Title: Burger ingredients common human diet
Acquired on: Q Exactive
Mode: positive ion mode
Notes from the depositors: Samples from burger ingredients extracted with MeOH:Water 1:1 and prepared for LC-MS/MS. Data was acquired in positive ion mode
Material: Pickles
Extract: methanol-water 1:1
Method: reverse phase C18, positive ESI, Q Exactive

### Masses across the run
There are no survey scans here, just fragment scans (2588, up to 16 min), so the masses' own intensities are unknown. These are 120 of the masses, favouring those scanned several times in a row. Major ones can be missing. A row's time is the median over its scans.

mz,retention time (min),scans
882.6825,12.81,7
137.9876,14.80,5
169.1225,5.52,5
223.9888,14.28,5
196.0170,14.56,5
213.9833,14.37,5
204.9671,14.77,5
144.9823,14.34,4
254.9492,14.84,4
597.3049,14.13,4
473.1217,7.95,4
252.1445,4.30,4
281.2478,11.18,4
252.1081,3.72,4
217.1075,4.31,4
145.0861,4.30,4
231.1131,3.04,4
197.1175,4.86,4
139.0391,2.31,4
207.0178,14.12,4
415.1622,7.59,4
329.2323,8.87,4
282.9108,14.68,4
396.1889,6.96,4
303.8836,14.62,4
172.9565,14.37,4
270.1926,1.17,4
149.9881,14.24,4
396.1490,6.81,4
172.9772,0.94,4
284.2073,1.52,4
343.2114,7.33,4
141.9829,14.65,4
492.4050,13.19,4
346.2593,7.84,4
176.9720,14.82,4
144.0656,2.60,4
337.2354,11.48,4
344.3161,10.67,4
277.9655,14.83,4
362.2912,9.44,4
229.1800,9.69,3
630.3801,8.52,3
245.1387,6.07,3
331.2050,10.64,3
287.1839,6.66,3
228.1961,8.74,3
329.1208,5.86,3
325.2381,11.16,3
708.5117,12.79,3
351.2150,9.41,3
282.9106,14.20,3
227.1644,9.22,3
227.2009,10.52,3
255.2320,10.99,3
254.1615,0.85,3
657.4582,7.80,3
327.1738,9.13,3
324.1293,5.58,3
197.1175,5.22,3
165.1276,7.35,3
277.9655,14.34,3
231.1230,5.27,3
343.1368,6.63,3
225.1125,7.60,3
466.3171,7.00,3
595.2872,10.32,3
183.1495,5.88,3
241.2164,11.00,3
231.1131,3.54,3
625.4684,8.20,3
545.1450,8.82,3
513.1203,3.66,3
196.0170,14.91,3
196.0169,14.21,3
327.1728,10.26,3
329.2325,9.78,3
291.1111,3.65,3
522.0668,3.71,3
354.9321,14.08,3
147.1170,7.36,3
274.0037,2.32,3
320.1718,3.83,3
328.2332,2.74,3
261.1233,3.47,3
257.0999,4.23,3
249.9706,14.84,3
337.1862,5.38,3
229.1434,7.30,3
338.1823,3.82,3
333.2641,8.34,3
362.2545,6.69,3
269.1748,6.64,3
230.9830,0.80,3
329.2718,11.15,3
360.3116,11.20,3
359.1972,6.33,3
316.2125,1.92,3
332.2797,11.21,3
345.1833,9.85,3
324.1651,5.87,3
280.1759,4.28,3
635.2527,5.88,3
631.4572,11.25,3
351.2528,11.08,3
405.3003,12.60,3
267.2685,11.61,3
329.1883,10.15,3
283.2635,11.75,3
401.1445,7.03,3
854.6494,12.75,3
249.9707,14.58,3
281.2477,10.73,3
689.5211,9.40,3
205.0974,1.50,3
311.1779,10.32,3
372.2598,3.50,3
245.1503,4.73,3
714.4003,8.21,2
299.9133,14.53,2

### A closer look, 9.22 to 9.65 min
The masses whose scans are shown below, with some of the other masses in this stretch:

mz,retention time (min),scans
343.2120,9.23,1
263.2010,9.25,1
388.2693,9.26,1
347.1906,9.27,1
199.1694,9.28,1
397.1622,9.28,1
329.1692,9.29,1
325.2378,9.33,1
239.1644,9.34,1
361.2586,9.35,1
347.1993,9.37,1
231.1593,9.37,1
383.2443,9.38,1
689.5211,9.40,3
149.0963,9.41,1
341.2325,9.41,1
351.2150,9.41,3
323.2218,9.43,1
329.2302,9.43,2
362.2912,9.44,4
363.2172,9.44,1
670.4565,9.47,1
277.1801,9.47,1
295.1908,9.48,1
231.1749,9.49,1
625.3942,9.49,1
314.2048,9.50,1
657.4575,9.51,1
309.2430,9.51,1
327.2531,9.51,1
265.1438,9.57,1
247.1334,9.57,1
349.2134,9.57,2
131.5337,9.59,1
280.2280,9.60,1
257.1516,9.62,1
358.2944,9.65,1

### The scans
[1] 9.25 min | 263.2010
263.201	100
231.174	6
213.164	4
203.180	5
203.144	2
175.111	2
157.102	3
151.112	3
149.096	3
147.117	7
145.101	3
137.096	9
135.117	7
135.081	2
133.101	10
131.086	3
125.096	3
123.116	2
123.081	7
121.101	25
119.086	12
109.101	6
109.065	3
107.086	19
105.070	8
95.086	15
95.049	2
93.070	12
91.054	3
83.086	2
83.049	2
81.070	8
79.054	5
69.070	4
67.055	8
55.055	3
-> Composition C17H27O2+; not identified further. (p = 1.00).
Fragment ions: 263.201 precursor; 231.174 C16H23O+ (loss of CH4O); 213.164 C16H21+; 203.180 C15H23+ (loss of C2H4O2); 203.144 C14H19O+ (loss of C3H8O); 175.111 C12H15O+ (loss of C5H12O); 151.112 C10H15O+; 149.096 C10H13O+; 147.117 C11H15+; 145.101 C11H13+; 137.096 C9H13O+; 135.081 C9H11O+; 131.086 C10H11+; 125.096 C8H13O+; 123.116 C9H15+; 123.081 C8H11O+; 119.086 C9H11+; 109.101 C8H13+; 109.065 C7H9O+; 107.086 C8H11+; 105.070 C8H9+; 95.086 C7H11+; 95.049 C6H7O+; 93.070 C7H9+; 91.054 C7H7+; 83.086 C6H11+; 83.049 C5H7O+; 81.070 C6H9+; 79.054 C6H7+; 69.070 C5H9+; 67.055 C5H7+; 55.055 C4H7+

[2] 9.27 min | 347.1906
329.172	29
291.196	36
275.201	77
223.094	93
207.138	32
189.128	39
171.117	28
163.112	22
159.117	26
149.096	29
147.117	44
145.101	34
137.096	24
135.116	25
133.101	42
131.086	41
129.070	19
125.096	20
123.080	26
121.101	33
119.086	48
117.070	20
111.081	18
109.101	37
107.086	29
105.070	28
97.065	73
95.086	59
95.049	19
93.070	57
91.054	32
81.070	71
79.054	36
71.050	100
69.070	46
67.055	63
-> Fragments with one fitting formula: 171.117 C13H15+, 159.117 C12H15+, 149.096 C10H13O+, 147.117 C11H15+, 145.101 C11H13+, 137.096 C9H13O+, 131.086 C10H11+, 129.070 C10H9+, 125.096 C8H13O+, 123.080 C8H11O+, 119.086 C9H11+, 117.070 C9H9+, 111.081 C7H11O+, 109.101 C8H13+, 107.086 C8H11+, 105.070 C8H9+, 97.065 C6H9O+, 95.086 C7H11+, 95.049 C6H7O+, 93.070 C7H9+, 91.054 C7H7+, 81.070 C6H9+, 79.054 C6H7+, 71.050 C4H7O+, 69.070 C5H9+, 67.055 C5H7+. Possible markers: 91.054 (benzyl or tropylium). No formula scored well. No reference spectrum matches.

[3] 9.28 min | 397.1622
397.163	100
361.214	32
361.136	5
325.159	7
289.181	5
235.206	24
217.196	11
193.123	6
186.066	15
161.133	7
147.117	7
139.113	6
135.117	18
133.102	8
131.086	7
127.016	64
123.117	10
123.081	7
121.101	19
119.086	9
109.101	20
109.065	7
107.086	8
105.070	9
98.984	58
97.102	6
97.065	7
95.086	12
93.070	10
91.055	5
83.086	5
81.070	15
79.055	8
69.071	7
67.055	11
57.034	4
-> C21H26NaO6+; most likely C21H26O6 as [M+Na]+. No structure assigned. (p = 0.93).
Fragment ions: 397.163 precursor; 289.181 C18H25O3+; 193.123 C12H17O2+; 186.066 C10H11NaO2+•; 161.133 C12H17+; 147.117 C11H15+; 139.113 C9H15O+; 131.086 C10H11+; 127.016 C7H4NaO+; 123.117 C9H15+; 123.081 C8H11O+; 119.086 C9H11+; 109.101 C8H13+; 109.065 C7H9O+; 107.086 C8H11+; 105.070 C8H9+; 97.102 C7H13+; 97.065 C6H9O+; 95.086 C7H11+; 93.070 C7H9+; 91.055 C7H7+; 83.086 C6H11+; 81.070 C6H9+; 79.055 C6H7+; 69.071 C5H9+; 67.055 C5H7+; 57.034 C3H5O+

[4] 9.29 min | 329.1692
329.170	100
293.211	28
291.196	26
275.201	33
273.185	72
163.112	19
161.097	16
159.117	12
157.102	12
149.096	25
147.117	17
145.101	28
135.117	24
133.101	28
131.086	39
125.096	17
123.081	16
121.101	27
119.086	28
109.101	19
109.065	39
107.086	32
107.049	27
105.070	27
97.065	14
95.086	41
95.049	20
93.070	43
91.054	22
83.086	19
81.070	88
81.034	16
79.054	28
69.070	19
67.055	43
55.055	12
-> Fragments with one fitting formula: 163.112 C11H15O+, 159.117 C12H15+, 157.102 C12H13+, 149.096 C10H13O+, 147.117 C11H15+, 145.101 C11H13+, 131.086 C10H11+, 125.096 C8H13O+, 123.081 C8H11O+, 119.086 C9H11+, 109.101 C8H13+, 109.065 C7H9O+, 107.086 C8H11+, 107.049 C7H7O+, 105.070 C8H9+, 97.065 C6H9O+, 95.086 C7H11+, 95.049 C6H7O+, 93.070 C7H9+, 91.054 C7H7+, 83.086 C6H11+, 81.070 C6H9+, 81.034 C5H5O+, 79.054 C6H7+, 69.070 C5H9+, 67.055 C5H7+, 55.055 C4H7+. Possible markers: 91.054 (benzyl or tropylium). No formula scored well. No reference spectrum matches.

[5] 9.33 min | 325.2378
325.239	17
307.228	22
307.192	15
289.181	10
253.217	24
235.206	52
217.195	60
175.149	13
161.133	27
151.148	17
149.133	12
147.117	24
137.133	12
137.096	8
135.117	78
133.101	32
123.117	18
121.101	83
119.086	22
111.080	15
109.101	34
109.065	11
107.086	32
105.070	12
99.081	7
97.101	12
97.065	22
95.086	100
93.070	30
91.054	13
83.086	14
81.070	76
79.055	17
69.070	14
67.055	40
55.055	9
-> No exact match. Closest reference: Nephrosteranic acid, CCCCCCCCCCCC1OC(=O)C(C)C1C(=O)O ([M+H]+ 299.2217), shifted by +26.0157 (+C2H2). That gives C19H32O4 ([M+H]+). Most simply C2H2 more (two carbons and a double bond), position undetermined. The formula is firmer than the structure.
Fragment ions: 325.239 precursor; 307.228 C19H31O3+ (loss of H2O); 235.206 C16H27O+ (loss of C3H6O3); 217.195 C16H25+; 175.149 C13H19+; 161.133 C12H17+; 149.133 C11H17+; 147.117 C11H15+; 137.133 C10H17+; 137.096 C9H13O+; 123.117 C9H15+; 119.086 C9H11+; 111.080 C7H11O+; 109.101 C8H13+; 109.065 C7H9O+; 107.086 C8H11+; 105.070 C8H9+; 97.101 C7H13+; 97.065 C6H9O+; 95.086 C7H11+; 93.070 C7H9+; 91.054 C7H7+; 83.086 C6H11+; 81.070 C6H9+; 79.055 C6H7+; 69.070 C5H9+; 67.055 C5H7+; 55.055 C4H7+

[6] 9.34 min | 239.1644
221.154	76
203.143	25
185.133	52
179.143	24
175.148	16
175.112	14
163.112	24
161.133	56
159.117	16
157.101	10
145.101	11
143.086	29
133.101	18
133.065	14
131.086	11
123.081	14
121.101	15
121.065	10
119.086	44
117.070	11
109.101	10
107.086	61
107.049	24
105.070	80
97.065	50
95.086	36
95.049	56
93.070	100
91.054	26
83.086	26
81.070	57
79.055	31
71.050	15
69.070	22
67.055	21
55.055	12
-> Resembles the [M+H-2H2O]+ spectrum of FA 18:2;O3 (m/z 293.2111); the precursor differs by -C4H6. That gives C14H23O3+. The scaffold is a hypothesis.
Fragment ions: 221.154 C14H21O2+ (loss of H2O); 203.143 C14H19O+ (loss of 2 H2O); 185.133 C14H17+ (loss of 3 H2O); 175.148 C13H19+ (loss of CH2O2 + H2O); 163.112 C11H15O+ (loss of C3H8O2); 161.133 C12H17+ (loss of C2H6O3); 159.117 C12H15+; 145.101 C11H13+; 131.086 C10H11+; 123.081 C8H11O+; 121.065 C8H9O+; 119.086 C9H11+; 117.070 C9H9+; 109.101 C8H13+; 107.086 C8H11+; 107.049 C7H7O+; 105.070 C8H9+; 97.065 C6H9O+; 95.086 C7H11+; 95.049 C6H7O+; 93.070 C7H9+; 91.054 C7H7+; 83.086 C6H11+; 81.070 C6H9+; 79.055 C6H7+; 71.050 C4H7O+; 69.070 C5H9+; 67.055 C5H7+; 55.055 C4H7+

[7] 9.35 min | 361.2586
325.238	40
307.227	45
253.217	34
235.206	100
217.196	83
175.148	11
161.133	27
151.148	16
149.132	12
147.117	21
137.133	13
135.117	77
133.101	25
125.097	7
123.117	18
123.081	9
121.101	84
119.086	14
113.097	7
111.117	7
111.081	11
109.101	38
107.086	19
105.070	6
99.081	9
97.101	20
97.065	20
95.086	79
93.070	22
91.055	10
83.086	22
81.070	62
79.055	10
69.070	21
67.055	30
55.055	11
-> C19H37O6+; most likely C19H36O6 as [M+H]+. No structure assigned. (p = 0.98).
Fragment ions: 325.238 C19H33O4+ (loss of 2 H2O); 307.227 C19H31O3+ (loss of 3 H2O); 253.217 C16H29O2+; 235.206 C16H27O+; 217.196 C16H25+; 175.148 C13H19+; 161.133 C12H17+; 151.148 C11H19+; 149.132 C11H17+; 147.117 C11H15+; 137.133 C10H17+; 125.097 C8H13O+; 123.117 C9H15+; 123.081 C8H11O+; 119.086 C9H11+; 113.097 C7H13O+; 111.117 C8H15+; 111.081 C7H11O+; 109.101 C8H13+; 107.086 C8H11+; 105.070 C8H9+; 99.081 C6H11O+; 97.101 C7H13+; 97.065 C6H9O+; 95.086 C7H11+; 93.070 C7H9+; 91.055 C7H7+; 83.086 C6H11+; 81.070 C6H9+; 79.055 C6H7+; 69.070 C5H9+; 67.055 C5H7+; 55.055 C4H7+

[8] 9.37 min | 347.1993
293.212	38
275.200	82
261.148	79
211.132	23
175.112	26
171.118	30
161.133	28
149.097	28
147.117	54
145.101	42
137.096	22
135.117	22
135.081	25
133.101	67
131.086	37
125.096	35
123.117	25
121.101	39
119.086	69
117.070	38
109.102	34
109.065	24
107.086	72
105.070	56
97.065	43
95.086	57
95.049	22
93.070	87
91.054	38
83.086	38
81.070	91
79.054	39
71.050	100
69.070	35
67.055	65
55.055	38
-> Fragments with one fitting formula: 171.118 C13H15+, 161.133 C12H17+, 149.097 C10H13O+, 147.117 C11H15+, 145.101 C11H13+, 137.096 C9H13O+, 135.081 C9H11O+, 131.086 C10H11+, 125.096 C8H13O+, 123.117 C9H15+, 119.086 C9H11+, 117.070 C9H9+, 109.102 C8H13+, 109.065 C7H9O+, 107.086 C8H11+, 105.070 C8H9+, 97.065 C6H9O+, 95.086 C7H11+, 95.049 C6H7O+, 93.070 C7H9+, 91.054 C7H7+, 83.086 C6H11+, 81.070 C6H9+, 79.054 C6H7+, 71.050 C4H7O+, 69.070 C5H9+, 67.055 C5H7+, 55.055 C4H7+. Possible markers: 91.054 (benzyl or tropylium). No formula scored well. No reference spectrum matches.

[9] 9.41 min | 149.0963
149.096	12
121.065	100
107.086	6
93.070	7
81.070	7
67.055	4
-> Composition C10H13O+; not identified further. (p = 1.00).
Fragment ions: 149.096 precursor; 121.065 C8H9O+ (loss of C2H4); 107.086 C8H11+ (loss of C2H2O); 93.070 C7H9+ (loss of C3H4O); 81.070 C6H9+ (loss of C4H4O)

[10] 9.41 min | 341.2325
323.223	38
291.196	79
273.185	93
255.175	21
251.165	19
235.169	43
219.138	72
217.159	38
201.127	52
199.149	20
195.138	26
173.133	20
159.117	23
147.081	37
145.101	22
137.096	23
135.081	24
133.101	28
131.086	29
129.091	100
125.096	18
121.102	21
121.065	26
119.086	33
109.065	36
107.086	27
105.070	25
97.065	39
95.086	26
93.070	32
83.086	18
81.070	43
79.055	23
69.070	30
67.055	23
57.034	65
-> Composition C19H33O5+; not identified further. (p = 0.96).
Fragment ions: 323.223 C19H31O4+ (loss of H2O); 291.196 C18H27O3+; 273.185 C18H25O2+; 255.175 C18H23O+; 251.165 C15H23O3+ (loss of C4H10O2); 235.169 C15H23O2+; 195.138 C12H19O2+; 173.133 C13H17+; 159.117 C12H15+; 147.081 C10H11O+; 145.101 C11H13+; 137.096 C9H13O+; 135.081 C9H11O+; 131.086 C10H11+; 129.091 C7H13O2+; 125.096 C8H13O+; 121.065 C8H9O+; 119.086 C9H11+; 109.065 C7H9O+; 107.086 C8H11+; 105.070 C8H9+; 97.065 C6H9O+; 95.086 C7H11+; 93.070 C7H9+; 83.086 C6H11+; 81.070 C6H9+; 79.055 C6H7+; 69.070 C5H9+; 67.055 C5H7+; 57.034 C3H5O+

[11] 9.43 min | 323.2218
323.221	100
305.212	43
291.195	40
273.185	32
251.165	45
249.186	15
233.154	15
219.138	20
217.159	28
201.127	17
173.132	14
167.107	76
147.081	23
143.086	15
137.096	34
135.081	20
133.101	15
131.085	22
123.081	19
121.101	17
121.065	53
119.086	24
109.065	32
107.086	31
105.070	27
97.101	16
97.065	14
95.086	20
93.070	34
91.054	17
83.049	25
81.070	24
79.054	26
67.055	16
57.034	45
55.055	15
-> Composition C19H31O4+; not identified further. (p = 1.00).
Fragment ions: 323.221 precursor; 305.212 C19H29O3+ (loss of H2O); 291.195 C18H27O3+ (loss of CH4O); 273.185 C18H25O2+; 251.165 C15H23O3+ (loss of C4H8O); 249.186 C16H25O2+ (loss of C3H6O2); 233.154 C15H21O2+ (loss of C4H10O2); 219.138 C14H19O2+; 217.159 C15H21O+; 173.132 C13H17+; 167.107 C10H15O2+; 147.081 C10H11O+; 143.086 C11H11+; 137.096 C9H13O+; 135.081 C9H11O+; 131.085 C10H11+; 123.081 C8H11O+; 121.065 C8H9O+; 119.086 C9H11+; 109.065 C7H9O+; 107.086 C8H11+; 105.070 C8H9+; 97.101 C7H13+; 97.065 C6H9O+; 95.086 C7H11+; 93.070 C7H9+; 91.054 C7H7+; 83.049 C5H7O+; 81.070 C6H9+; 79.054 C6H7+; 67.055 C5H7+; 57.034 C3H5O+; 55.055 C4H7+

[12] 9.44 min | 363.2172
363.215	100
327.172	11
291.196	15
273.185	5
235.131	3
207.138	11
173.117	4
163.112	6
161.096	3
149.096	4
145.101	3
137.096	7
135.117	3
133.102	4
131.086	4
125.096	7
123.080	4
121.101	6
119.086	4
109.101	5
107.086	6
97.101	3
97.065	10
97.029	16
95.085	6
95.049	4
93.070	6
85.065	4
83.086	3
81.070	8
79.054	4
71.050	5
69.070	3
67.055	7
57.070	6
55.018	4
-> Fragments with one fitting formula: 173.117 C9H17O3+, 163.112 C11H15O+, 149.096 C10H13O+, 145.101 C11H13+, 137.096 C9H13O+, 131.086 C10H11+, 125.096 C8H13O+, 119.086 C9H11+, 109.101 C8H13+, 107.086 C8H11+, 97.101 C7H13+, 97.065 C6H9O+, 97.029 C5H5O2+, 95.085 C7H11+, 95.049 C6H7O+, 93.070 C7H9+, 85.065 C5H9O+, 83.086 C6H11+, 81.070 C6H9+, 79.054 C6H7+, 71.050 C4H7O+, 69.070 C5H9+, 67.055 C5H7+, 57.070 C4H9+, 55.018 C3H3O+. No formula scored well. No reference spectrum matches.

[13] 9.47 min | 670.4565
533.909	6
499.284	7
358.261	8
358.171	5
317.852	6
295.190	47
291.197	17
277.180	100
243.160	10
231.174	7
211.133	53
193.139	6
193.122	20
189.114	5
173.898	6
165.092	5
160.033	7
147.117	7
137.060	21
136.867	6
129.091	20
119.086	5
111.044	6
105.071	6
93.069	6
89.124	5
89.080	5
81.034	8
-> Fragments with one fitting formula: 165.092 C10H13O2+, 147.117 C11H15+, 129.091 C7H13O2+, 111.044 C6H7O2+, 105.071 C8H9+, 93.069 C7H9+, 81.034 C5H5O+. No formula scored well. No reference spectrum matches.

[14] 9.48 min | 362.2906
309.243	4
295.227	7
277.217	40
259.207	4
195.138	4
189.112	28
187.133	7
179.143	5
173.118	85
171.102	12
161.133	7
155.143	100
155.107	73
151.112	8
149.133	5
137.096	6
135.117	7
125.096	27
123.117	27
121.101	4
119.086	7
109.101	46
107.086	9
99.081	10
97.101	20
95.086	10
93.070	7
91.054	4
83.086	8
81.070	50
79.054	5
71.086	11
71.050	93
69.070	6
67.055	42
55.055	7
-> A weak lead: FA 19:1;O3, C19H36O5, [M+NH4]+. (p = 0.65).
Fragment ions: 309.243 C19H33O3+ (loss of 2 H2O + NH3); 295.227 C18H31O3+; 277.217 C18H29O2+; 259.207 C18H27O+; 195.138 C12H19O2+; 189.112 C9H17O4+; 187.133 C10H19O3+; 179.143 C12H19O+; 173.118 C9H17O3+; 171.102 C9H15O3+; 161.133 C12H17+; 155.143 C10H19O+; 155.107 C9H15O2+; 151.112 C10H15O+; 149.133 C11H17+; 137.096 C9H13O+; 125.096 C8H13O+; 123.117 C9H15+; 119.086 C9H11+; 109.101 C8H13+; 107.086 C8H11+; 99.081 C6H11O+; 97.101 C7H13+; 95.086 C7H11+; 93.070 C7H9+; 83.086 C6H11+; 81.070 C6H9+; 79.054 C6H7+; 71.086 C5H11+; 71.050 C4H7O+; 69.070 C5H9+; 67.055 C5H7+; 55.055 C4H7+

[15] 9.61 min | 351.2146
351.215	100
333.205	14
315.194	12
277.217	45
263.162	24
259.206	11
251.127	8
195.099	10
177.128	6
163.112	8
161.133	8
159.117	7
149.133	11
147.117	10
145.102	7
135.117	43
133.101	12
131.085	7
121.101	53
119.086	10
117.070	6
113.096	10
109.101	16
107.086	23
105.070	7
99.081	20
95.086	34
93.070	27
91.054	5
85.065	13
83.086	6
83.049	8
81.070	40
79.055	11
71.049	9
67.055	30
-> C18H32NaO5+; most likely C18H32O5 as [M+Na]+. No structure assigned. (p = 0.93).
Fragment ions: 351.215 precursor; 333.205 C18H30NaO4+ (loss of H2O); 277.217 C18H29O2+; 263.162 C14H24NaO3+ (loss of C4H8O2); 259.206 C18H27O+; 251.127 C12H20NaO4+; 195.099 C9H16NaO3+; 177.128 C12H17O+; 163.112 C11H15O+; 161.133 C12H17+; 159.117 C12H15+; 149.133 C11H17+; 147.117 C11H15+; 145.102 C11H13+; 131.085 C10H11+; 119.086 C9H11+; 117.070 C9H9+; 113.096 C7H13O+; 109.101 C8H13+; 107.086 C8H11+; 105.070 C8H9+; 99.081 C6H11O+; 95.086 C7H11+; 93.070 C7H9+; 91.054 C7H7+; 85.065 C5H9O+; 83.086 C6H11+; 83.049 C5H7O+; 81.070 C6H9+; 79.055 C6H7+; 71.049 C4H7O+; 67.055 C5H7+

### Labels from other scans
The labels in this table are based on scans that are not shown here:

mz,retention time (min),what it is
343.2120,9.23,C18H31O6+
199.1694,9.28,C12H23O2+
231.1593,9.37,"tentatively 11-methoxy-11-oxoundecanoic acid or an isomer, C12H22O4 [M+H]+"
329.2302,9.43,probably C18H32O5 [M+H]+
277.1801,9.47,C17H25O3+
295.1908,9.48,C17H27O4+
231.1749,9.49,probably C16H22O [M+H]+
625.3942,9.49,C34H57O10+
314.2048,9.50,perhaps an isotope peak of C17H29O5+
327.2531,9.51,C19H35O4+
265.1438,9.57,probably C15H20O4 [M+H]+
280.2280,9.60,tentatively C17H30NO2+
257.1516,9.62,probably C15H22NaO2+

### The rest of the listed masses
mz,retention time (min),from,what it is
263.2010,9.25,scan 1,C17H27O2+
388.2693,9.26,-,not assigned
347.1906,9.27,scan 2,not assigned
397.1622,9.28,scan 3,probably C21H26O6 [M+Na]+
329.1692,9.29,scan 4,not assigned
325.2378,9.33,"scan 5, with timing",probably [M+H-2H2O]+ of the molecule that gives 361.2586 (C19H36O6)
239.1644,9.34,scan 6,C14H23O3+
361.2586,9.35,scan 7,probably C19H36O6 [M+H]+
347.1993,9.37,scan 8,not assigned
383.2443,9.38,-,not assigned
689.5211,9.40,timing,probably [2M+H]+ of the molecule that gives 362.2912 (tentatively FA 19:1;O3)
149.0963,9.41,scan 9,C10H13O+
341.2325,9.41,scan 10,C19H33O5+
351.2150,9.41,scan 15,probably C18H32O5 [M+Na]+
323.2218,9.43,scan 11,C19H31O4+
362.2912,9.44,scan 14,"tentatively FA 19:1;O3, C19H36O5 [M+NH4]+"
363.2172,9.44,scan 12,not assigned
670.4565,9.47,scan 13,not assigned
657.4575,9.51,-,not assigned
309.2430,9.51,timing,probably [M+H-2H2O]+ of the molecule that gives 362.2912 (tentatively FA 19:1;O3)
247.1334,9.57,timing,probably [M+H-H2O]+ of the molecule that gives 265.1438 (C15H20O4)
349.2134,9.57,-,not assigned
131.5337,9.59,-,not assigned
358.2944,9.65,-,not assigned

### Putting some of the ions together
- At 9.35 min, 2 masses probably come from one molecule, C19H36O6: 361.2586 [M+H]+ and 325.2378 [M+H-2H2O]+.
- At 9.44 min, 3 masses probably come from one molecule, tentatively FA 19:1;O3 (C19H36O5): 362.2912 [M+NH4]+, 309.2430 [M+H-2H2O]+ and 689.5211 [2M+H]+.
- At 9.57 min, 2 masses probably come from one molecule, C15H20O4: 265.1438 [M+H]+ and 247.1334 [M+H-H2O]+.